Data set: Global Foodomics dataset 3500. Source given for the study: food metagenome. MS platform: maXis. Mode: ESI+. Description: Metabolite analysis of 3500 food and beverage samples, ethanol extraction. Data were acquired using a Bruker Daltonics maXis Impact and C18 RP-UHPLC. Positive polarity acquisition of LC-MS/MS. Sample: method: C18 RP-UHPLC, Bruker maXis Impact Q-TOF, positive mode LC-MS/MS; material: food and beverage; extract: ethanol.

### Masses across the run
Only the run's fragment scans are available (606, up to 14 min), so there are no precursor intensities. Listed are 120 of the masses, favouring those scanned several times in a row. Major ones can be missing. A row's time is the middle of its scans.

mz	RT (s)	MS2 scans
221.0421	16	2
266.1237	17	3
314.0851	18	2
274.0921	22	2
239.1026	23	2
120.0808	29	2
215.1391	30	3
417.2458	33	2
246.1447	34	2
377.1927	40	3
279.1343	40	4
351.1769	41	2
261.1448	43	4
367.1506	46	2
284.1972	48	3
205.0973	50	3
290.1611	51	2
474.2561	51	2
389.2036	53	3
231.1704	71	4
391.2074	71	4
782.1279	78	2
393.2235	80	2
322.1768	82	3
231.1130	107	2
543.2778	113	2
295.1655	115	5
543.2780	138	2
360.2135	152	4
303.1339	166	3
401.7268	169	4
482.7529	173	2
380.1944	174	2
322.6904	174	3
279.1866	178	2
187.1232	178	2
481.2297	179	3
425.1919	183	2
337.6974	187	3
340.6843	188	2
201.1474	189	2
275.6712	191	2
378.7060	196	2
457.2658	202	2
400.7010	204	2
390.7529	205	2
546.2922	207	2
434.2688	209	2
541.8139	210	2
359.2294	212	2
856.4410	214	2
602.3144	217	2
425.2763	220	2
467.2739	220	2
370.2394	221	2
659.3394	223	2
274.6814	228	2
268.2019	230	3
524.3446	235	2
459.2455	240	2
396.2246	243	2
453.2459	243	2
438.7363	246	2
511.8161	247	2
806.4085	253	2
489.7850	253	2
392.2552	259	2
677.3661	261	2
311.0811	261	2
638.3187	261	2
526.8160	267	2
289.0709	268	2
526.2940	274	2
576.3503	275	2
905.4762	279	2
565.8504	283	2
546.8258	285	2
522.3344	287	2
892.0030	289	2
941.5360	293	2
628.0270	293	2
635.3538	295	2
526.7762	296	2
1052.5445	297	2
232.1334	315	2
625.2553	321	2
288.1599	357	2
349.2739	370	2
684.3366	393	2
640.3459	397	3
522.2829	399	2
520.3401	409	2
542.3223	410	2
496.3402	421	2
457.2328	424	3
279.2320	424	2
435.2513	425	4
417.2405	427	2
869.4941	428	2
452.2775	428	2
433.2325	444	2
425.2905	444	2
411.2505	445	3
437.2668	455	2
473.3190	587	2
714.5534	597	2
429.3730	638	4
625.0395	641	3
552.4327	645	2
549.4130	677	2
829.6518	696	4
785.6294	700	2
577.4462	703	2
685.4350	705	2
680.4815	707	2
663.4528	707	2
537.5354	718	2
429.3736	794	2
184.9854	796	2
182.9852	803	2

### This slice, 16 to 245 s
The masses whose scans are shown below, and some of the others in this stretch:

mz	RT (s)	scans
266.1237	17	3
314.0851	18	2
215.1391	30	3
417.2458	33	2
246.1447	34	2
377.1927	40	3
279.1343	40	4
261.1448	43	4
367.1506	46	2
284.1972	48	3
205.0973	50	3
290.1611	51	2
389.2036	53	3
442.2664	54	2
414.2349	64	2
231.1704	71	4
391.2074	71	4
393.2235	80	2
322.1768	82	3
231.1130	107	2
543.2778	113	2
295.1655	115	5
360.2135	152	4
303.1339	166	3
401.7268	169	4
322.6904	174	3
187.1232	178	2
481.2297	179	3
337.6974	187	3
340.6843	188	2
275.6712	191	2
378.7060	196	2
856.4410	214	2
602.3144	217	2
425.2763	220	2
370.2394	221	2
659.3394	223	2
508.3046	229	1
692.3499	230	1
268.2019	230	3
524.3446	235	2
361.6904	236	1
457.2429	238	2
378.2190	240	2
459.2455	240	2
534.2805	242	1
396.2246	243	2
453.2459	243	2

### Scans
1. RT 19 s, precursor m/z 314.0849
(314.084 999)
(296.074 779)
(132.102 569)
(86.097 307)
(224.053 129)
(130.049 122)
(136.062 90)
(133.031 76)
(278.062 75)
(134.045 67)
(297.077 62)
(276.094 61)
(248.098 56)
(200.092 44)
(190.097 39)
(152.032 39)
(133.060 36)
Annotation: Likely formula C11H17NO8 ([M+Na]+, ion C11H17NNaO8+).
Fragment ions: 314.084 C11H17NNaO8+ precursor; 296.074 C11H15NNaO7+ loss of H2O; 224.053 C8H11NNaO5+ loss of C3H6O3; 200.092 C9H14NO4+ loss of C2H3NaO4; 152.032 C5H7NNaO3+ loss of C6H10O5; 134.045 C4H8NO4+ loss of C7H9NaO4; 132.102 C6H14NO2+ loss of C5H3NaO6; 130.049 C5H8NO3+ loss of C6H9NaO5; 86.097 C5H12N+
Structure candidates for C11H17NO8 [M+Na]+, most likely first: N-Fructosyl pyroglutamate, O=C(O)C1CCC(=O)N1CC1(O)OC(CO)C(O)C1O 0.15; O=C(O)C1CCC(=O)N1CC1(O)OCC(O)C(O)C1O 0.07; O=C(O)C1CCC(=O)N1C1(CO)OC(CO)C(O)C1O 0.04; something else 0.74

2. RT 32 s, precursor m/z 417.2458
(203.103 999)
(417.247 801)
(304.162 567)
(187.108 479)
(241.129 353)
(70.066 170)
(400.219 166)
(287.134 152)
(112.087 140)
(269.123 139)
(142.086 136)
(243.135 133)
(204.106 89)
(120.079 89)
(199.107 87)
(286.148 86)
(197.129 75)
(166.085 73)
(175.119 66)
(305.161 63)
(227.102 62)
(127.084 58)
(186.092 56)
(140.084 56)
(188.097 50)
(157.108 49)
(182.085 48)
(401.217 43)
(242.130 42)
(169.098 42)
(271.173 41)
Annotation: Likely formula C17H32N6O6 ([M+H]+, ion C17H33N6O6+).
Fragment ions: 417.247 C17H33N6O6+ precursor; 400.219 C17H30N5O6+ loss of NH3; 305.161 C15H21N4O3+; 304.162 C11H22N5O5+ loss of C6H11NO; 287.134 C11H19N4O5+ loss of C6H14N2O; 271.173 C7H23N6O5+ loss of C10H10O; 269.123 C11H17N4O4+ loss of C6H16N2O2; 243.135 C11H19N2O4+ loss of C6H14N4O2; 241.129 C10H17N4O3+ loss of C7H16N2O3; 227.102 C10H15N2O4+ loss of C7H18N4O2; 203.103 C8H15N2O4+; 197.129 C10H17N2O2+; 187.108 C8H15N2O3+; 186.092 C12H12NO+; 175.119 C6H15N4O2+; 166.085 C9H12NO2+; 157.108 C6H13N4O+; 142.086 C7H12NO2+; 112.087 C5H10N3+

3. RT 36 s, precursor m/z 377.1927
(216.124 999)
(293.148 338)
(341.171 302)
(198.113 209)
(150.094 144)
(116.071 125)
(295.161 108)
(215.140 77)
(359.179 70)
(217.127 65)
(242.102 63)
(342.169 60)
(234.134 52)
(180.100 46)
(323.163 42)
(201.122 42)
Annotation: Likely formula C16H28N2O8 ([M+H]+, ion C16H29N2O8+). Likely class: Carboxylic acids and derivatives.
Fragment ions: 341.171 C16H25N2O6+ loss of 2 H2O; 242.102 C11H16NO5+ loss of C5H13NO3; 234.134 C10H20NO5+ loss of C6H9NO3; 216.124 C10H18NO4+ loss of C6H11NO4; 215.140 C10H19N2O3+ loss of C6H10O5; 198.113 C10H16NO3+ loss of C6H13NO5; 116.071 C5H10NO2+
Structure candidates for C16H28N2O8 [M+H]+, most likely first: CC(C)C(NCC(=O)C(O)C(O)C(O)CO)C(=O)N1CCCC1C(=O)O (in silico) 0.14; something else 0.86

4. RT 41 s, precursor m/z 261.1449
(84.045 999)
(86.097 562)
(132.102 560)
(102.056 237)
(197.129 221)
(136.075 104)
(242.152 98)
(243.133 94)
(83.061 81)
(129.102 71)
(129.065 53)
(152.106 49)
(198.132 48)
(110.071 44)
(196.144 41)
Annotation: Likely formula C11H20N2O5 ([M+H]+, ion C11H21N2O5+). Likely class: Carboxylic acids and derivatives.
Fragment ions: 197.129 C10H17N2O2+ loss of CH2O2 + H2O; 152.106 C9H14NO+ loss of C2H7NO4; 136.075 C8H10NO+; 132.102 C6H14NO2+ loss of C5H7NO3; 129.102 C6H13N2O+ loss of C5H8O4; 129.065 C5H9N2O2+ loss of C6H12O3; 102.056 C4H8NO2+ loss of C7H13NO3; 86.097 C5H12N+ loss of C6H9NO5; 84.045 C4H6NO+ loss of C7H15NO4; 83.061 C4H7N2+ loss of C7H14O5
Structure candidates for C11H20N2O5 [M+H]+, most likely first: glutamylisoleucine, CCC(C)C(NC(=O)C(N)CCC(=O)O)C(=O)O 0.43; Glu-Leu, CC(C)CC(NC(=O)C(N)CCC(=O)O)C(=O)O 0.03; gamma-Glu-Ile, CCC(C)C(NC(=O)CCC(N)C(=O)O)C(=O)O 0.03; something else 0.51

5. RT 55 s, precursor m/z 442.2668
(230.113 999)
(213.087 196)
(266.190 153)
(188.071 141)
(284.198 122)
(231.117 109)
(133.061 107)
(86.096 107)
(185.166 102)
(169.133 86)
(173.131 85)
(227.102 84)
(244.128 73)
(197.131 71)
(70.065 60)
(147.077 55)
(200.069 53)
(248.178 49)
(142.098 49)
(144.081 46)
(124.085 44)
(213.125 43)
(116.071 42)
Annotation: Likely formula C20H35N5O6 ([M+H]+, ion C20H36N5O6+).
Fragment ions: 284.198 C14H26N3O3+ loss of C6H10N2O3; 244.128 C10H18N3O4+ loss of C10H18N2O2; 230.113 C9H16N3O4+; 213.087 C9H13N2O4+; 188.071 C11H10NO2+; 185.166 C10H21N2O+; 169.133 C9H17N2O+; 147.077 C5H11N2O3+; 144.081 C10H10N+; 142.098 C6H12N3O+; 133.061 C4H9N2O3+; 116.071 C5H10NO2+; 86.096 C5H12N+; 70.065 C4H8N+

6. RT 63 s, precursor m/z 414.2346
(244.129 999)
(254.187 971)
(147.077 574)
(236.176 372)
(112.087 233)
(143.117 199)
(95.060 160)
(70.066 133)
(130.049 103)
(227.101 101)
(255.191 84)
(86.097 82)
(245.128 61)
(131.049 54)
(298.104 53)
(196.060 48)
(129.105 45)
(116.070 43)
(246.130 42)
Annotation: Likely formula C18H31N5O6 ([M+H]+, ion C18H32N5O6+). Likely class: Polypeptides.
Fragment ions: 298.104 C12H16N3O6+ loss of C6H16N2; 244.129 C10H18N3O4+ loss of C8H14N2O2; 236.176 C13H22N3O+ loss of C5H10N2O5; 227.101 C8H13N5O3+•; 196.060 C9H10NO4+; 147.077 C5H11N2O3+; 131.049 C9H7O+; 130.049 C5H8NO3+; 116.070 C5H10NO2+; 112.087 C5H10N3+; 95.060 C5H7N2+; 86.097 C5H12N+; 70.066 C4H8N+
Structure candidates for C18H31N5O6 [M+H]+, most likely first: CCC(C)C(NC(=O)CN)C(=O)N1CCCC1C(=O)NC(CCC(N)=O)C(=O)O (in silico) 0.08; CC(C)CC(NC(=O)CN)C(=O)N1CCCC1C(=O)NC(CCC(N)=O)C(=O)O (in silico) 0.05; something else 0.87

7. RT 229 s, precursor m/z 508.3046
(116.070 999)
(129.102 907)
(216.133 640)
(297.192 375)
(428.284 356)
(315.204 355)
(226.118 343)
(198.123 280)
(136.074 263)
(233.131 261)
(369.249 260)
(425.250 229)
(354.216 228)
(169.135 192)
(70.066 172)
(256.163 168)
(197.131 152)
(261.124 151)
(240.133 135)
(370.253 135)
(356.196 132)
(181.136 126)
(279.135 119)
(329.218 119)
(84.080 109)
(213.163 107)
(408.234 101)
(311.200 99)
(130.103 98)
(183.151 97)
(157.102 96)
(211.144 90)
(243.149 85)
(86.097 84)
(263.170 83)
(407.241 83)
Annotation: Small ions: 129.102 C6H13N2O+, 116.070 C5H10NO2+, 86.097 C5H12N+, 84.080 C5H10N+.

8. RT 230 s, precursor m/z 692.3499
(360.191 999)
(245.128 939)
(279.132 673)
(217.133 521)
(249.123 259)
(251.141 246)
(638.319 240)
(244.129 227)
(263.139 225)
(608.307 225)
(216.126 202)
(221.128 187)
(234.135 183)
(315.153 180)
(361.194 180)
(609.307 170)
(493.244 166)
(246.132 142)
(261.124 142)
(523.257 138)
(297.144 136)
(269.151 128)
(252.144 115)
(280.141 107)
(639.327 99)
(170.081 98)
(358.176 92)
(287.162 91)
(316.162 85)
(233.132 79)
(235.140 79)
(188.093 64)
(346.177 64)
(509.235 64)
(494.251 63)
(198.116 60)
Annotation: Mass differences fit 3 H2O to 638.319. Small ions: 170.081 C8H12NO3+.

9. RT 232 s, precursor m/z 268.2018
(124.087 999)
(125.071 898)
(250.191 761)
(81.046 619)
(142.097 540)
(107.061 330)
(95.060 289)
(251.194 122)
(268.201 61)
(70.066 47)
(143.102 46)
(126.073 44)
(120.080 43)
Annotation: Tentatively CCCCCCCC(=O)NC(CO)Cc1cnc[nH]1 (C14H25N3O2, [M+H]+). Likely class: Fatty Acyls.
Fragment ions: 268.201 C14H26N3O2+ precursor; 250.191 C14H24N3O+ loss of H2O; 142.097 C6H12N3O+ loss of C8H14O; 125.071 C6H9N2O+ loss of C8H17NO; 124.087 C6H10N3+ loss of C8H16O2; 120.080 C8H10N+ loss of C6H16N2O2; 107.061 C6H7N2+ loss of C8H19NO2; 95.060 C5H7N2+ loss of C9H19NO2; 81.046 C4H5N2+ loss of C10H21NO2; 70.066 C4H8N+ loss of C10H18N2O2
Structure candidates for C14H25N3O2 [M+H]+, most likely first: CCCCCCCC(=O)NC(CO)Cc1cnc[nH]1 0.64; something else 0.36

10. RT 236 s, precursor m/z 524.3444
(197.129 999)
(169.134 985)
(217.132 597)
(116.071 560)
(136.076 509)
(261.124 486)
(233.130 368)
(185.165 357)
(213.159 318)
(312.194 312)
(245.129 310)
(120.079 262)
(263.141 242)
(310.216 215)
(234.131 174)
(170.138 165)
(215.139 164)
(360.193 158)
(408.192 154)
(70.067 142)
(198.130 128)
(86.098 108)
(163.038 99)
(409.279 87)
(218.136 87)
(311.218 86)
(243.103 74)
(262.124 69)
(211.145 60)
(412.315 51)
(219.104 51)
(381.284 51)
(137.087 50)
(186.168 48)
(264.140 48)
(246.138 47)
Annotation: Tentatively CC(C)CC(NC(=O)C(N)C(C)C)C(=O)N1CCCC1C(=O)NC(C(=O)N1CCCC1C(=O)O)C(C)C or a related isomer (C26H45N5O6, [M+H]+). This scan alone may not settle the call.
Fragment ions: 360.193 C21H28O5+•; 312.194 C17H28O5+•; 263.141 C17H17N3+•; 261.124 C14H17N2O3+; 245.129 C14H17N2O2+; 217.132 C11H15N5+•; 215.139 C10H19N2O3+; 213.159 C11H21N2O2+; 211.145 C11H19N2O2+; 197.129 C10H17N2O2+; 185.165 C10H21N2O+; 169.134 C9H17N2O+; 136.076 C8H10NO+; 116.071 C5H10NO2+
Structure candidates for C26H45N5O6 [M+H]+, most likely first: CC(C)CC(NC(=O)C(N)C(C)C)C(=O)N1CCCC1C(=O)NC(C(=O)N1CCCC1C(=O)O)C(C)C 0.14; something else 0.86

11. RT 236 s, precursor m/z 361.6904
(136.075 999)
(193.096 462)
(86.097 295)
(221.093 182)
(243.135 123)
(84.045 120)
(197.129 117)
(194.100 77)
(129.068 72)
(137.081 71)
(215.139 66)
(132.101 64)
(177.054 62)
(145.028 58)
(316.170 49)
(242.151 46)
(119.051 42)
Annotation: Small ions: 86.097 C5H12N+, 84.045 C4H6NO+.

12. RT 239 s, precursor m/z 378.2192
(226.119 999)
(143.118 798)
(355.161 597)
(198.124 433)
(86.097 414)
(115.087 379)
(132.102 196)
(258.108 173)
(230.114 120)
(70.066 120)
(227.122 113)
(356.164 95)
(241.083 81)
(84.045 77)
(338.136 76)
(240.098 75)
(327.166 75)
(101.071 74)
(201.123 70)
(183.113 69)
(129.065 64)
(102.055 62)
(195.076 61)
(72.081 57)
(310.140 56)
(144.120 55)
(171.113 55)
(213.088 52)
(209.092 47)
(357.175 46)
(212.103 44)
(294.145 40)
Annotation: Small ions: 171.113 C8H15N2O2+, 143.118 C7H15N2O+, 132.102 C6H14NO2+, 115.087 C5H11N2O+, 102.055 C4H8NO2+, 101.071 C4H9N2O+, 86.097 C5H12N+, 84.045 C4H6NO+, 72.081 C4H10N+.

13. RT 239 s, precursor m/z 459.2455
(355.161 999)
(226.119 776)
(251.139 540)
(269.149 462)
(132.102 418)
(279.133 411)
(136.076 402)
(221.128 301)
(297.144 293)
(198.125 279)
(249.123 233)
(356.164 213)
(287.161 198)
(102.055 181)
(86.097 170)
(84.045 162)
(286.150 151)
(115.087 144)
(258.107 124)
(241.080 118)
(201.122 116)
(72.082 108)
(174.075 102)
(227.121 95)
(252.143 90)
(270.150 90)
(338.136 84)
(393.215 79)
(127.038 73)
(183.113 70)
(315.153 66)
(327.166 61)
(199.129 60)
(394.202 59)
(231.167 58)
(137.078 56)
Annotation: Small ions: 136.076 C8H10NO+, 132.102 C6H14NO2+, 115.087 C5H11N2O+, 102.055 C4H8NO2+, 86.097 C5H12N+. Ranked ion formulas (unconfirmed): C20H35N4O8+, score 0.19.

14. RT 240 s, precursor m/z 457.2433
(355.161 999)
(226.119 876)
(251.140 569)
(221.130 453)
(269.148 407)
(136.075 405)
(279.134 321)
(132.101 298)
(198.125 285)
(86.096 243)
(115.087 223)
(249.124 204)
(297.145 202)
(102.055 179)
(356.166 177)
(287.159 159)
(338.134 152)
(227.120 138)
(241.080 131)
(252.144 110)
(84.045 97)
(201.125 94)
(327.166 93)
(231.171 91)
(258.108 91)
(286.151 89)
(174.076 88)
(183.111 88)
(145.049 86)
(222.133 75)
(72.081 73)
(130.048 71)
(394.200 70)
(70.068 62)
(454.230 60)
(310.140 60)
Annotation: Small ions: 136.075 C8H10NO+, 102.055 C4H8NO2+, 86.096 C5H12N+, 84.045 C4H6NO+, 72.081 C4H10N+.

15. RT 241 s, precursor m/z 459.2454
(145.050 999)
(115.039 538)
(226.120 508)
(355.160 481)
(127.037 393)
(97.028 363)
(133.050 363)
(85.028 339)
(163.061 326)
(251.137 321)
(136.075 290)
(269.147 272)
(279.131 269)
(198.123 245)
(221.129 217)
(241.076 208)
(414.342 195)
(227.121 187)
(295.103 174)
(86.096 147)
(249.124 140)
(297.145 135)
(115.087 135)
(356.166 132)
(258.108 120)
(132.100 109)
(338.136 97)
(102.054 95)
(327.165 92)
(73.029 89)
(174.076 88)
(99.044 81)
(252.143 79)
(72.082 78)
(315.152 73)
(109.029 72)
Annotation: Small ions: 145.050 C6H9O4+, 115.087 C5H11N2O+, 115.039 C5H7O3+, 109.029 C6H5O2+, 99.044 C5H7O2+, 97.028 C5H5O2+, 86.096 C5H12N+, 85.028 C4H5O2+, 73.029 C3H5O2+.

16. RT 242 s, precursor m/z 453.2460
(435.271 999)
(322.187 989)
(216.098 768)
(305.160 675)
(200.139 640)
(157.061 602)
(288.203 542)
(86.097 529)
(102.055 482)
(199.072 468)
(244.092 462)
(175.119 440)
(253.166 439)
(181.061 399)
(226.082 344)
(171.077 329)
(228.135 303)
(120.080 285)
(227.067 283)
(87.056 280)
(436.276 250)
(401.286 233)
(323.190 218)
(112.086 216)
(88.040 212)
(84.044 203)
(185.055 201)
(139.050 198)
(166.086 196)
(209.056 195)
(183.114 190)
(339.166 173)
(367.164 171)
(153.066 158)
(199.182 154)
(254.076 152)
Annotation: Small ions: 157.061 C6H9N2O3+, 153.066 C7H9N2O2+, 120.080 C8H10N+, 102.055 C4H8NO2+, 88.040 C3H6NO2+, 87.056 C3H7N2O+, 86.097 C5H12N+, 84.044 C4H6NO+.

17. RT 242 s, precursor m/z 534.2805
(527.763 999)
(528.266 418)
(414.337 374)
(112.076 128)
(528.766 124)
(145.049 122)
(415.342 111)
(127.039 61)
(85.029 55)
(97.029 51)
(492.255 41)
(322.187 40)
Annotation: Small ions: 127.039 C6H7O3+, 112.076 C6H10NO+, 97.029 C5H5O2+.

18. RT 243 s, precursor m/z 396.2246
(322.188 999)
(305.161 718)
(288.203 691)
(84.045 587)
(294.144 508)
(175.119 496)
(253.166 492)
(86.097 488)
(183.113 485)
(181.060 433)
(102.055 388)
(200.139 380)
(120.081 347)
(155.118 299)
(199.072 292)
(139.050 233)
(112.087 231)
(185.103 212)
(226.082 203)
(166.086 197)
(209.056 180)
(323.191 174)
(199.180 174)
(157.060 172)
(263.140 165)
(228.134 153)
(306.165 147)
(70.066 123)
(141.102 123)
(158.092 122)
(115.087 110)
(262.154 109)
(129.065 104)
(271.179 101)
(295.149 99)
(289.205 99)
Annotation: Mass differences fit C3H9NO2 to 305.161. Small ions: 158.092 C6H12N3O2+, 155.118 C8H15N2O+, 141.102 C7H13N2O+, 139.050 C6H7N2O2+, 129.065 C5H9N2O2+, 120.081 C8H10N+, 115.087 C5H11N2O+, 112.087 C5H10N3+, 102.055 C4H8NO2+, 86.097 C5H12N+, 84.045 C4H6NO+, 70.066 C4H8N+. Ranked ion formulas (unconfirmed): C18H30N5O5+, score 0.31.

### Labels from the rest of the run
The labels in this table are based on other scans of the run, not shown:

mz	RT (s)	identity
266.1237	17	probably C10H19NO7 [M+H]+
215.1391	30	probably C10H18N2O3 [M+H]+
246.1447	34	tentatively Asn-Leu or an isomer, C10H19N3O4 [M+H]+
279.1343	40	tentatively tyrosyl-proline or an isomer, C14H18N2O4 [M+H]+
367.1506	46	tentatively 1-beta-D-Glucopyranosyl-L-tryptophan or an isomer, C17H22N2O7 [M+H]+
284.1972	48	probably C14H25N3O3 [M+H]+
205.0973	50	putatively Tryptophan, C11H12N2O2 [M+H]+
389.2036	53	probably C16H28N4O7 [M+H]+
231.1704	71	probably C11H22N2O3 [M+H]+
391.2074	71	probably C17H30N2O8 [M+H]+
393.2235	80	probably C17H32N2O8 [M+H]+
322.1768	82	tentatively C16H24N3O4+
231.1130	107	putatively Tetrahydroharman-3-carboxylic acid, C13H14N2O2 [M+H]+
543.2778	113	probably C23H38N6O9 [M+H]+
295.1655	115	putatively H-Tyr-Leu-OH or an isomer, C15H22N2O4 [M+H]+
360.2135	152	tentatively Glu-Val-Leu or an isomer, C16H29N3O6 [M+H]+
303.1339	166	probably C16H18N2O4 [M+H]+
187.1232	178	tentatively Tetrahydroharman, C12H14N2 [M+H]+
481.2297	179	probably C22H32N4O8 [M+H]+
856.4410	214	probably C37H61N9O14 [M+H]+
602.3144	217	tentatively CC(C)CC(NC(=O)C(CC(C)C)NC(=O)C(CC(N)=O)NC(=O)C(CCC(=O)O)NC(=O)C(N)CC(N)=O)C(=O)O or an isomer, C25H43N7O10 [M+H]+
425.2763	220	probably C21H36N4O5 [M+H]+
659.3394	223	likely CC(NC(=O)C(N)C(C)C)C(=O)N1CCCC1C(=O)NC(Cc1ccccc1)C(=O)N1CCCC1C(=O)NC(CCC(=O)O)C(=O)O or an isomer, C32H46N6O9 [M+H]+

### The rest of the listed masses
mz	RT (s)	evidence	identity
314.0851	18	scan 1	probably C11H17NO8 [M+Na]+
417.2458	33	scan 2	probably C17H32N6O6 [M+H]+
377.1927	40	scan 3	probably C16H28N2O8 [M+H]+
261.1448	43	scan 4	probably C11H20N2O5 [M+H]+
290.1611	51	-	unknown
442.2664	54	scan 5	probably C20H35N5O6 [M+H]+
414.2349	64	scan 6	probably C18H31N5O6 [M+H]+
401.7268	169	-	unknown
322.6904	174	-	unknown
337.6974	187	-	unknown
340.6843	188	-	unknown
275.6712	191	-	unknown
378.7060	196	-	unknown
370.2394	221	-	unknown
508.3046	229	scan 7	unknown
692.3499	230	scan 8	unknown
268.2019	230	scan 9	tentatively CCCCCCCC(=O)NC(CO)Cc1cnc[nH]1, C14H25N3O2 [M+H]+
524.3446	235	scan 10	tentatively CC(C)CC(NC(=O)C(N)C(C)C)C(=O)N1CCCC1C(=O)NC(C(=O)N1CCCC1C(=O)O)C(C)C or an isomer, C26H45N5O6 [M+H]+
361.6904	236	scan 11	unknown
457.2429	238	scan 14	unknown
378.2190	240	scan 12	unknown
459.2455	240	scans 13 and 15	unknown
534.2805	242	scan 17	unknown
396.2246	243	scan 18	unknown
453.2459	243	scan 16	unknown